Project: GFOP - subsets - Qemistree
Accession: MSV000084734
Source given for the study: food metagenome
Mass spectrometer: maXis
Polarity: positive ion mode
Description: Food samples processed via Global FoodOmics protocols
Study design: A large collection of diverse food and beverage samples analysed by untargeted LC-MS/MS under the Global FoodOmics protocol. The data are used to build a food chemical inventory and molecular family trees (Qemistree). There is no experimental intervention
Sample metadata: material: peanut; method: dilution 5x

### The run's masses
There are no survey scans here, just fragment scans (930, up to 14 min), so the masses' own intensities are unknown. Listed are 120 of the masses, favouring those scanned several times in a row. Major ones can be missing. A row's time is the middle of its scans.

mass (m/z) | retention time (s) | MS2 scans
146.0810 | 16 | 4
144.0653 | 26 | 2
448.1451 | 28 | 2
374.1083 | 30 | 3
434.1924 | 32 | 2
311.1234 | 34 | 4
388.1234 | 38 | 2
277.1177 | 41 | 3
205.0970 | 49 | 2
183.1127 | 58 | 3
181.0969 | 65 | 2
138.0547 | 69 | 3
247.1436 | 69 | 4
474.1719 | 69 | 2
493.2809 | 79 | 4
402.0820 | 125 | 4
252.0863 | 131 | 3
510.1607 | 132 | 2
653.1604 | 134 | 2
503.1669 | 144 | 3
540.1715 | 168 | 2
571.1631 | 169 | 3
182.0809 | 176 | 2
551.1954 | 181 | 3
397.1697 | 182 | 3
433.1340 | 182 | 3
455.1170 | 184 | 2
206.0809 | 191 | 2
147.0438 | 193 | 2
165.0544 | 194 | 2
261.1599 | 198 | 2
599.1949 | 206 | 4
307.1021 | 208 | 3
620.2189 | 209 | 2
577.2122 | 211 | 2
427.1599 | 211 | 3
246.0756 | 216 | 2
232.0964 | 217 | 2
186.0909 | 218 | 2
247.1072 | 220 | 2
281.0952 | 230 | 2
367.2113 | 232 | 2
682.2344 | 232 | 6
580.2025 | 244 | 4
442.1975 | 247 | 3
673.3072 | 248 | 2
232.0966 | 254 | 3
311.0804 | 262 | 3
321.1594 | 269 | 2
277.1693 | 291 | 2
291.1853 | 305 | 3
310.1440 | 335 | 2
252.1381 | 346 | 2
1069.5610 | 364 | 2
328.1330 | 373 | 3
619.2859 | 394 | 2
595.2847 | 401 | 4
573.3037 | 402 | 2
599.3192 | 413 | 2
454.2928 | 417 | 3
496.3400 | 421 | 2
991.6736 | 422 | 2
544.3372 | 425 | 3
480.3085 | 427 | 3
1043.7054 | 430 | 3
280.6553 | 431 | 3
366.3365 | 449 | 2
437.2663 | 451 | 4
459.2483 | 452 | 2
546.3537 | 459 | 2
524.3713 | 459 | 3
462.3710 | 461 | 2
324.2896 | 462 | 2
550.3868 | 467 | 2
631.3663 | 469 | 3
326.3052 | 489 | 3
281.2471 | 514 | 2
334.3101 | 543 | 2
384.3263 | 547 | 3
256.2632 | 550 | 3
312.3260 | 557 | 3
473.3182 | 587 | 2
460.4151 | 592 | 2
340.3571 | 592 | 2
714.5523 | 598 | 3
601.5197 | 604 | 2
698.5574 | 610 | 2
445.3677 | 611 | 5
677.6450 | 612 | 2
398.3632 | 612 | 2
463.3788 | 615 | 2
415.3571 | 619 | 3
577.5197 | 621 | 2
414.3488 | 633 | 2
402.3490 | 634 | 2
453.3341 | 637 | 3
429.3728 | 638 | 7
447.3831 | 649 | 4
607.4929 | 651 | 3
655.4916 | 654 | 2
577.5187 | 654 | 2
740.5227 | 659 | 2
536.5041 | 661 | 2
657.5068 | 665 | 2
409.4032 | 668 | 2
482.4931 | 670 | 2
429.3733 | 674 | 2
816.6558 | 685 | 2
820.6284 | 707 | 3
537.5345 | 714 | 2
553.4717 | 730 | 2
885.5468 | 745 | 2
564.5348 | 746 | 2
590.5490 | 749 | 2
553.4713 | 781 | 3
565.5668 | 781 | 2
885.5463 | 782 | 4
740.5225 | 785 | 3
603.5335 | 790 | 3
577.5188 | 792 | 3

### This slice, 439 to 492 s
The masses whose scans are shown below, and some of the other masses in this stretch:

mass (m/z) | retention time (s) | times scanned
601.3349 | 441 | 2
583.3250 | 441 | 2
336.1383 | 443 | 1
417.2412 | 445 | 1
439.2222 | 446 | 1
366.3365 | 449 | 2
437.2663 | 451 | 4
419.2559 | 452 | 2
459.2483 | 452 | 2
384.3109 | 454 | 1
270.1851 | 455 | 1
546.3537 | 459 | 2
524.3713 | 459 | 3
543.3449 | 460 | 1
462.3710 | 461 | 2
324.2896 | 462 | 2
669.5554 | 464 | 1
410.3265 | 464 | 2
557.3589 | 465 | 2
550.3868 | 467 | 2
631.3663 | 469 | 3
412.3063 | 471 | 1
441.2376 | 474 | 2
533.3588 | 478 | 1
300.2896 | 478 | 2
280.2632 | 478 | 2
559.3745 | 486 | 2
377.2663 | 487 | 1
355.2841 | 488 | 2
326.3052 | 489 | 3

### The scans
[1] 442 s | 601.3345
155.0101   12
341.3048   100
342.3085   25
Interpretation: Probably LPI 18:0, C27H53O12P, as [M+H]+.
Assigned peaks: 155.0101 C3H8O5P+; 341.3048 C21H41O3+

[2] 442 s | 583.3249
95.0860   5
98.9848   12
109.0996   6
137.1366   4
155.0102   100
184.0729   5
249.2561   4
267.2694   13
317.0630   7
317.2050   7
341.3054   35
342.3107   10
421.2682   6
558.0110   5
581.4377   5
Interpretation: Probably LPI 18:0, C27H53O12P, as [M+H-H2O]+.
Assigned peaks: 95.0860 C7H11+; 98.9848 H4O4P+; 155.0102 C3H8O5P+; 267.2694 C18H35O+; 317.0630 C9H18O10P+; 341.3054 C21H41O3+

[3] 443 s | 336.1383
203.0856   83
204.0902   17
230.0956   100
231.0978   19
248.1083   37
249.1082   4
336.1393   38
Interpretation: Ion C24H18NO+, likely [M+H]+ of C24H17NO; structure open. Likely class: Organooxygen compounds.
Assigned peaks: 203.0856 C16H11+; 230.0956 C17H12N+; 336.1393 precursor
Structure candidates for C24H17NO [M+H]+, most likely first: (4,6-diphenyl-2-pyridinyl)-phenylmethanone, O=C(c1ccccc1)c1cc(-c2ccccc2)cc(-c2ccccc2)n1 21%; (3,5-diphenyl-2-pyridinyl)-phenylmethanone, O=C(c1ccccc1)c1ncc(-c2ccccc2)cc1-c1ccccc1 8%; O=C(c1ccccc1)c1cc(-c2ccccc2)c(-c2ccccc2)cn1 (in silico) 4%; not listed 67%

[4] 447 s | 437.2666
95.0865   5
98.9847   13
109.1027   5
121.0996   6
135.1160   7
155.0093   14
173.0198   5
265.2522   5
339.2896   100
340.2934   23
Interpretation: Ion formula probably C21H42O7P+. This ion alone may not settle the call.
Assigned peaks: 95.0865 C7H11+; 98.9847 H4O4P+; 135.1160 C10H15+; 265.2522 C18H33O+; 339.2896 C21H39O3+ (H3PO4 lost)

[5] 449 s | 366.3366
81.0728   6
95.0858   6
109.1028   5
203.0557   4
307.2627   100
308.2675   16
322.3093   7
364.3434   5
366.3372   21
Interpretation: Losses from the precursor: C3H9N to 307.2627. Candidate ion formulas, none certain: C23H44NO2+, score 0.69. If right, neutral C23H43NO2, [M+H]+. Assuming C23H44NO2+: assigned ions: 322.3093 C21H40NO+, 307.2627 C20H35O2+, 95.0858 C7H11+. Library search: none.

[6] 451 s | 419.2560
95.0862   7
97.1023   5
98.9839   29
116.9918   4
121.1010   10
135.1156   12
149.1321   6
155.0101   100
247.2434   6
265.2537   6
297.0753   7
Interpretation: The ion is C21H40O6P+. Likely class: Glycerophospholipids.
Assigned peaks: 95.0862 C7H11+; 98.9839 H4O4P+; 121.1010 C9H13+; 149.1321 C11H17+; 155.0101 C3H8O5P+; 265.2537 C18H33O+

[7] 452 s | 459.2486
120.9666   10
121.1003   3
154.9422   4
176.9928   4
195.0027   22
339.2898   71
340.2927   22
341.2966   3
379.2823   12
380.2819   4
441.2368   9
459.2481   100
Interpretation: The ion is C21H41NaO7P+.

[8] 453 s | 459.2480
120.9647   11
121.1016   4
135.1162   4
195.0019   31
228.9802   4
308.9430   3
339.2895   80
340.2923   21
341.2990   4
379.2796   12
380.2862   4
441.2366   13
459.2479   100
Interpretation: The ion is C21H41NaO7P+.

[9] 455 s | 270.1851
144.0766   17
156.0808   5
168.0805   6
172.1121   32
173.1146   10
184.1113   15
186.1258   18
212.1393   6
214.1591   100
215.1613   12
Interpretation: Ion C18H24NO+, likely [M+H]+ of C18H23NO; structure open.
Assigned peaks: 156.0808 C11H10N+; 168.0805 C12H10N+; 172.1121 C12H14N+ (C6H10O lost); 184.1113 C13H14N+ (C5H10O lost); 214.1591 C15H20N+ (C3H4O lost)

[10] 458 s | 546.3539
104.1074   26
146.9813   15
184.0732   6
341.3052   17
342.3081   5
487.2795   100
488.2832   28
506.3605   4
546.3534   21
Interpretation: [M+Na]+ of LPC 18:0, C26H54NO7P; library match, given at the level the spectrum supports. Compound class: lysophosphatidylcholine.
Assigned peaks: 104.1074 C5H14NO+; 146.9813 C2H5NaO4P+; 341.3052 C21H41O3+; 487.2795 C23H45NaO7P+ (C3H9N lost); 546.3534 precursor

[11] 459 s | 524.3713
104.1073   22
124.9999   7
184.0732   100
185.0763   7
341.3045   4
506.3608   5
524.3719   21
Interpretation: Elutes with scan 10, and the two masses fit one molecule, C26H54NO7P, as [M+Na]+ there and [M+H]+ here. [M+H]+ of LPC 18:0, C26H54NO7P (rule-based lipid annotation). The spectrum gives chain length, not branching or attachment site.
Assigned peaks: 104.1073 C5H14NO+; 124.9999 C2H6O4P+; 184.0732 C5H15NO4P+; 341.3045 C21H41O3+; 506.3608 C26H53NO6P+ (H2O lost); 524.3719 precursor

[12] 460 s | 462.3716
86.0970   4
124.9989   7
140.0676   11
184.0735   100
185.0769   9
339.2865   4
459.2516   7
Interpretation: Candidate ion formulas, none certain: C25H53NO4P+, score 0.21. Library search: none.

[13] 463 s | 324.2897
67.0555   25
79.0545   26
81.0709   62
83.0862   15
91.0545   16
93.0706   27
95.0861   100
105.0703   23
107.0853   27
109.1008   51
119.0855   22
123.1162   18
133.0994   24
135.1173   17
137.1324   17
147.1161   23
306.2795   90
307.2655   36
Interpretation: Ion C20H38NO2+, likely [M+H]+ of C20H37NO2; structure open.
Assigned peaks: 79.0545 C6H7+; 83.0862 C6H11+; 91.0545 C7H7+; 93.0706 C7H9+; 95.0861 C7H11+; 105.0703 C8H9+; 107.0853 C8H11+; 109.1008 C8H13+; 119.0855 C9H11+; 123.1162 C9H15+; 135.1173 C10H15+; 137.1324 C10H17+; 147.1161 C11H15+; 306.2795 C20H36NO+ (H2O lost)

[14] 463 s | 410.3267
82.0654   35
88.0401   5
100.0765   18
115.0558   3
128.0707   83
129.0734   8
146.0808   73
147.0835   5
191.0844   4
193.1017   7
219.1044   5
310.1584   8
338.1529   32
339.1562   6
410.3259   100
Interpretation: Candidate ion formulas, none certain: C24H44NO4+, score 0.82. If right, neutral C24H43NO4, [M+H]+. Assuming C24H44NO4+: assigned product ions: 193.1017 C15H13+, 146.0808 C6H12NO3+, 128.0707 C6H10NO2+, 100.0765 C5H10NO+, 88.0401 C3H6NO2+, 82.0654 C5H8N+. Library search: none.

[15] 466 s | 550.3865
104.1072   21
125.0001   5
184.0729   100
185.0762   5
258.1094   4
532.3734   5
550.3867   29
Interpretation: LPC 20:1, C28H56NO7P, [M+H]+; lysophosphatidylcholine by its class-specific fragments. The chain is known only by its carbons and double bonds.
Assigned peaks: 104.1072 C5H14NO+; 125.0001 C2H6O4P+; 184.0729 C5H15NO4P+; 258.1094 C8H21NO6P+; 550.3867 precursor

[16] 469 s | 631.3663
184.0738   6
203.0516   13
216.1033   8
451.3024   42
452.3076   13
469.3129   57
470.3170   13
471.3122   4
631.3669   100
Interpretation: Ion C30H56NaO12+, likely [M+Na]+ of C30H56O12; structure open.
Assigned peaks: 451.3024 C24H44NaO6+; 469.3129 C24H46NaO7+; 471.3122 C29H43O5+; 631.3669 precursor
Structure candidates for C30H56O12 [M+Na]+, most likely first: CCCCCCCCCCCCCCCCCC(=O)OCC1(OC2OC(CO)C(O)C(O)C2O)OC(CO)C(O)C1O 7%; CCCCCCCCCCCCCCCCCC(=O)OCC1OC(OC2(CO)OC(CO)C(O)C2O)C(O)C(O)C1O 5%; CCCCCCCCCCCCCCCCCC(=O)OCC1OC(OC2OC(CO)C(O)C(O)C2O)C(O)C(O)C1O 5%; CCCCCCCCCCCCCCCCCC(=O)OC1C(O)C(CO)OC1(CO)OC1OC(CO)C(O)C(O)C1O 4%; not listed 79%

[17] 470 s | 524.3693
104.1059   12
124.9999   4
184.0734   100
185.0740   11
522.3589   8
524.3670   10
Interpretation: Appears at about the same time as scan 10, and together they fit one molecule, C26H54NO7P, as [M+Na]+ there and [M+H]+ here. Fragments are those of a lysophosphatidylcholine. Mass fits LPC 18:0, C26H54NO7P, as [M+H]+. The spectrum gives chain length, not branching or attachment site.
Assigned peaks: 124.9999 C2H6O4P+; 184.0734 C5H15NO4P+; 524.3670 precursor

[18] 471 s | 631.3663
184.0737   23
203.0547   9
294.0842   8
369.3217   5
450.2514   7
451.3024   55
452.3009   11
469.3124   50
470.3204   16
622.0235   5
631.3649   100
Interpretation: Losses from the precursor: C6H10O5 to 469.3124, C6H12O6 to 451.3024. No formula scored well. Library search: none.

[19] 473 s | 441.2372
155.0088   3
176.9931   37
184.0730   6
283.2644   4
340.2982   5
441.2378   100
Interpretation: Tentatively CPA(18:1(9Z)/0:0), CCCCCCCCC=CCCCCCCCC(=O)OCC1COP(=O)(O)O1 or a related isomer (C21H39O6P, [M+Na]+). Likely class: Glycerophospholipids.
Assigned peaks: 176.9931 C3H7NaO5P+; 283.2644 C18H35O2+; 441.2378 precursor

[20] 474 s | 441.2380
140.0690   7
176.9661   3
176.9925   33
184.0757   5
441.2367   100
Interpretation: Tentatively CPA(18:1(9Z)/0:0), CCCCCCCCC=CCCCCCCCC(=O)OCC1COP(=O)(O)O1 or a related isomer (C21H39O6P, [M+Na]+). Likely class: Glycerophospholipids.
Assigned peaks: 176.9925 C3H7NaO5P+; 441.2367 precursor

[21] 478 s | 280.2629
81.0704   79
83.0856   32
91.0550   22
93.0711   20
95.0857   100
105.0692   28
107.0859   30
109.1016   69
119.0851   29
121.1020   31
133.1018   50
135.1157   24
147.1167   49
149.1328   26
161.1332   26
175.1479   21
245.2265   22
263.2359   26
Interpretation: Tentatively the lipid FA 18:2 amide (C18H33NO, [M+H]+).
Assigned peaks: 81.0704 C6H9+; 83.0856 C6H11+; 91.0550 C7H7+; 95.0857 C7H11+; 105.0692 C8H9+; 107.0859 C8H11+; 109.1016 C8H13+; 119.0851 C9H11+; 121.1020 C9H13+; 133.1018 C10H13+; 147.1167 C11H15+; 149.1328 C11H17+; 245.2265 C18H29+ (H2O + NH3 lost); 263.2359 C18H31O+ (NH3 lost)

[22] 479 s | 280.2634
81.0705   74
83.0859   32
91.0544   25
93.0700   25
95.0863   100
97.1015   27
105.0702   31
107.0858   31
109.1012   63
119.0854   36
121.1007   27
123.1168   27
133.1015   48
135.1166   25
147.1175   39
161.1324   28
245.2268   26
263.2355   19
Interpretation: The ion is C18H34NO+. Likely class: Fatty Acyls.
Assigned peaks: 81.0705 C6H9+; 83.0859 C6H11+; 91.0544 C7H7+; 93.0700 C7H9+; 95.0863 C7H11+; 97.1015 C7H13+; 105.0702 C8H9+; 107.0858 C8H11+; 109.1012 C8H13+; 119.0854 C9H11+; 121.1007 C9H13+; 123.1168 C9H15+; 133.1015 C10H13+; 135.1166 C10H15+; 147.1175 C11H15+; 245.2268 C18H29+ (H2O + NH3 lost)

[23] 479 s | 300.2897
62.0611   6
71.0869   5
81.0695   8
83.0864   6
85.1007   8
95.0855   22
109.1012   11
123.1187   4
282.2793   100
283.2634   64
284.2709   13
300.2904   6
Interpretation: C18H37NO2, [M+H]+: Palmitoylethanolamide or an isomer (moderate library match). C(O)CNC(=O)CCCCCCCCCCCCCCC Shorthand NAE 16:0. Branching and double-bond position are not determined by this spectrum. Class: Organic acids and derivatives > Carboximidic acids and derivatives.
Assigned peaks: 85.1007 C6H13+; 282.2793 C18H36NO+ (H2O lost); 283.2634 C18H35O2+ (NH3 lost); 300.2904 precursor

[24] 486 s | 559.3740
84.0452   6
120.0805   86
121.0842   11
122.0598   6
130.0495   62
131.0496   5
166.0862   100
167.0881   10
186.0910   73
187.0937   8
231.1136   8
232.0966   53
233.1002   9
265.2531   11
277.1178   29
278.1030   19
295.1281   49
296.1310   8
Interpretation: Ion C32H51N2O6+, likely [M+H]+ of C32H50N2O6; structure open. Likely class: Carboxylic acids and derivatives.
Assigned peaks: 84.0452 C4H6NO+; 120.0805 C8H10N+; 122.0598 C7H8NO+; 130.0495 C5H8NO3+; 131.0496 C9H7O+; 166.0862 C9H12NO2+; 186.0910 C12H12NO+; 231.1136 C13H15N2O2+; 232.0966 C13H14NO3+; 265.2531 C18H33O+; 277.1178 C14H17N2O4+; 278.1030 C14H16NO5+; 295.1281 C14H19N2O5+
Structure candidates for C32H50N2O6 [M+H]+, most likely first: CCCCCCCCC=CCCCCCCCC(=O)NC(CCC(=O)NC(Cc1ccccc1)C(=O)O)C(=O)O (in silico) 22%; not listed 78%

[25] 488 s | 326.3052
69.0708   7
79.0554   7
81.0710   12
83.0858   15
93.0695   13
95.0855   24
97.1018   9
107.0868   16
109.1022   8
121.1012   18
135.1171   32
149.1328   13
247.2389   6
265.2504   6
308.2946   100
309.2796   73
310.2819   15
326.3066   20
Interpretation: Tentatively the lipid NAE 18:1 (C20H39NO2, [M+H]+).
Assigned peaks: 69.0708 C5H9+; 83.0858 C6H11+; 93.0695 C7H9+; 95.0855 C7H11+; 97.1018 C7H13+; 121.1012 C9H13+; 135.1171 C10H15+; 149.1328 C11H17+; 308.2946 C20H38NO+ (H2O lost); 309.2796 C20H37O2+ (NH3 lost); 326.3066 precursor

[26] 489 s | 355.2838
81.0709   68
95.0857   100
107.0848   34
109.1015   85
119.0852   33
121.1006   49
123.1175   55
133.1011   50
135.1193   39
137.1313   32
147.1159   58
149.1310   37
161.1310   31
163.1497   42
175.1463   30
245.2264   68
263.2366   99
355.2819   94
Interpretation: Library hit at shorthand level: MG 18:2 | C21H38O4 | [M+H]+. Belongs to monoacylglycerol.
Assigned peaks: 81.0709 C6H9+; 95.0857 C7H11+; 107.0848 C8H11+; 109.1015 C8H13+; 119.0852 C9H11+; 121.1006 C9H13+; 123.1175 C9H15+; 133.1011 C10H13+; 147.1159 C11H15+; 245.2264 C18H29+; 263.2366 C18H31O+ (C3H8O3 lost); 355.2819 precursor

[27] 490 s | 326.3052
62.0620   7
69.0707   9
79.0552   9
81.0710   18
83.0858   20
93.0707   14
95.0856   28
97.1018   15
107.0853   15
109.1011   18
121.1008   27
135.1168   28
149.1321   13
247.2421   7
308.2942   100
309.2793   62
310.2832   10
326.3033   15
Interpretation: Tentatively the lipid NAE 18:1 (C20H39NO2, [M+H]+).
Assigned peaks: 69.0707 C5H9+; 79.0552 C6H7+; 83.0858 C6H11+; 93.0707 C7H9+; 95.0856 C7H11+; 97.1018 C7H13+; 107.0853 C8H11+; 109.1011 C8H13+; 121.1008 C9H13+; 135.1168 C10H15+; 149.1321 C11H17+; 247.2421 C18H31+; 308.2942 C20H38NO+ (H2O lost); 309.2793 C20H37O2+ (NH3 lost); 326.3033 precursor

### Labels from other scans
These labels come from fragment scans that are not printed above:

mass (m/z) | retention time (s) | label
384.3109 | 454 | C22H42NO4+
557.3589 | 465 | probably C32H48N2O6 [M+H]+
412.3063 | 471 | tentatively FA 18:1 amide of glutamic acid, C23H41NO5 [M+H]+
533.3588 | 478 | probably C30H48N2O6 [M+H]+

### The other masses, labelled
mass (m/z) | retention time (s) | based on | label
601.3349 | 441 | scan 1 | likely LPI 18:0, C27H53O12P [M+H]+
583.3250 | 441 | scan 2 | likely LPI 18:0, C27H53O12P [M+H-H2O]+
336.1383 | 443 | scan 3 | probably C24H17NO [M+H]+
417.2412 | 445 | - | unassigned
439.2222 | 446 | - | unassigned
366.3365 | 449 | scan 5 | unassigned
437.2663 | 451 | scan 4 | tentatively C21H42O7P+
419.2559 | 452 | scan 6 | C21H40O6P+
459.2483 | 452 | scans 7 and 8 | probably C21H41NaO7P+
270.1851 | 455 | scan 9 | probably C18H23NO [M+H]+
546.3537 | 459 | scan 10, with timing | probably [M+Na]+ of the molecule that gives 524.3713 (LPC 18:0)
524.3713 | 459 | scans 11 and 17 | LPC 18:0, C26H54NO7P [M+H]+
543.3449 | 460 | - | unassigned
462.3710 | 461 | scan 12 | unassigned
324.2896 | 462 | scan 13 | probably C20H37NO2 [M+H]+
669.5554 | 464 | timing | probably [2M+Na]+ of the molecule that gives 324.2896 (C20H37NO2)
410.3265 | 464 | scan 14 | unassigned
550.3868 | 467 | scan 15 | LPC 20:1, C28H56NO7P [M+H]+
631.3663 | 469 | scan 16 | probably C30H56O12 [M+Na]+
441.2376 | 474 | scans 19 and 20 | tentatively CPA(18:1(9Z)/0:0) or an isomer, C21H39O6P [M+Na]+
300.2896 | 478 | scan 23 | tentatively Palmitoylethanolamide or an isomer, C18H37NO2 [M+H]+
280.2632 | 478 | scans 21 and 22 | tentatively FA 18:2 amide, C18H33NO [M+H]+
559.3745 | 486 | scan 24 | probably C32H50N2O6 [M+H]+
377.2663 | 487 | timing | probably [M+Na]+ of the molecule that gives 355.2841 (putatively MG 18:2)
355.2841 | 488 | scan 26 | putatively MG 18:2, C21H38O4 [M+H]+
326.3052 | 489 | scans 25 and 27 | tentatively NAE 18:1, C20H39NO2 [M+H]+

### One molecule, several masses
- At 459 s, 2 masses probably come from one molecule, LPC 18:0 (C26H54NO7P): 524.3713 [M+H]+ and 546.3537 [M+Na]+.
- At 462 s, 2 masses probably come from one molecule, C20H37NO2: 324.2896 [M+H]+ and 669.5554 [2M+Na]+.
- At 488 s, 2 masses probably come from one molecule, putatively MG 18:2 (C21H38O4): 355.2841 [M+H]+ and 377.2663 [M+Na]+.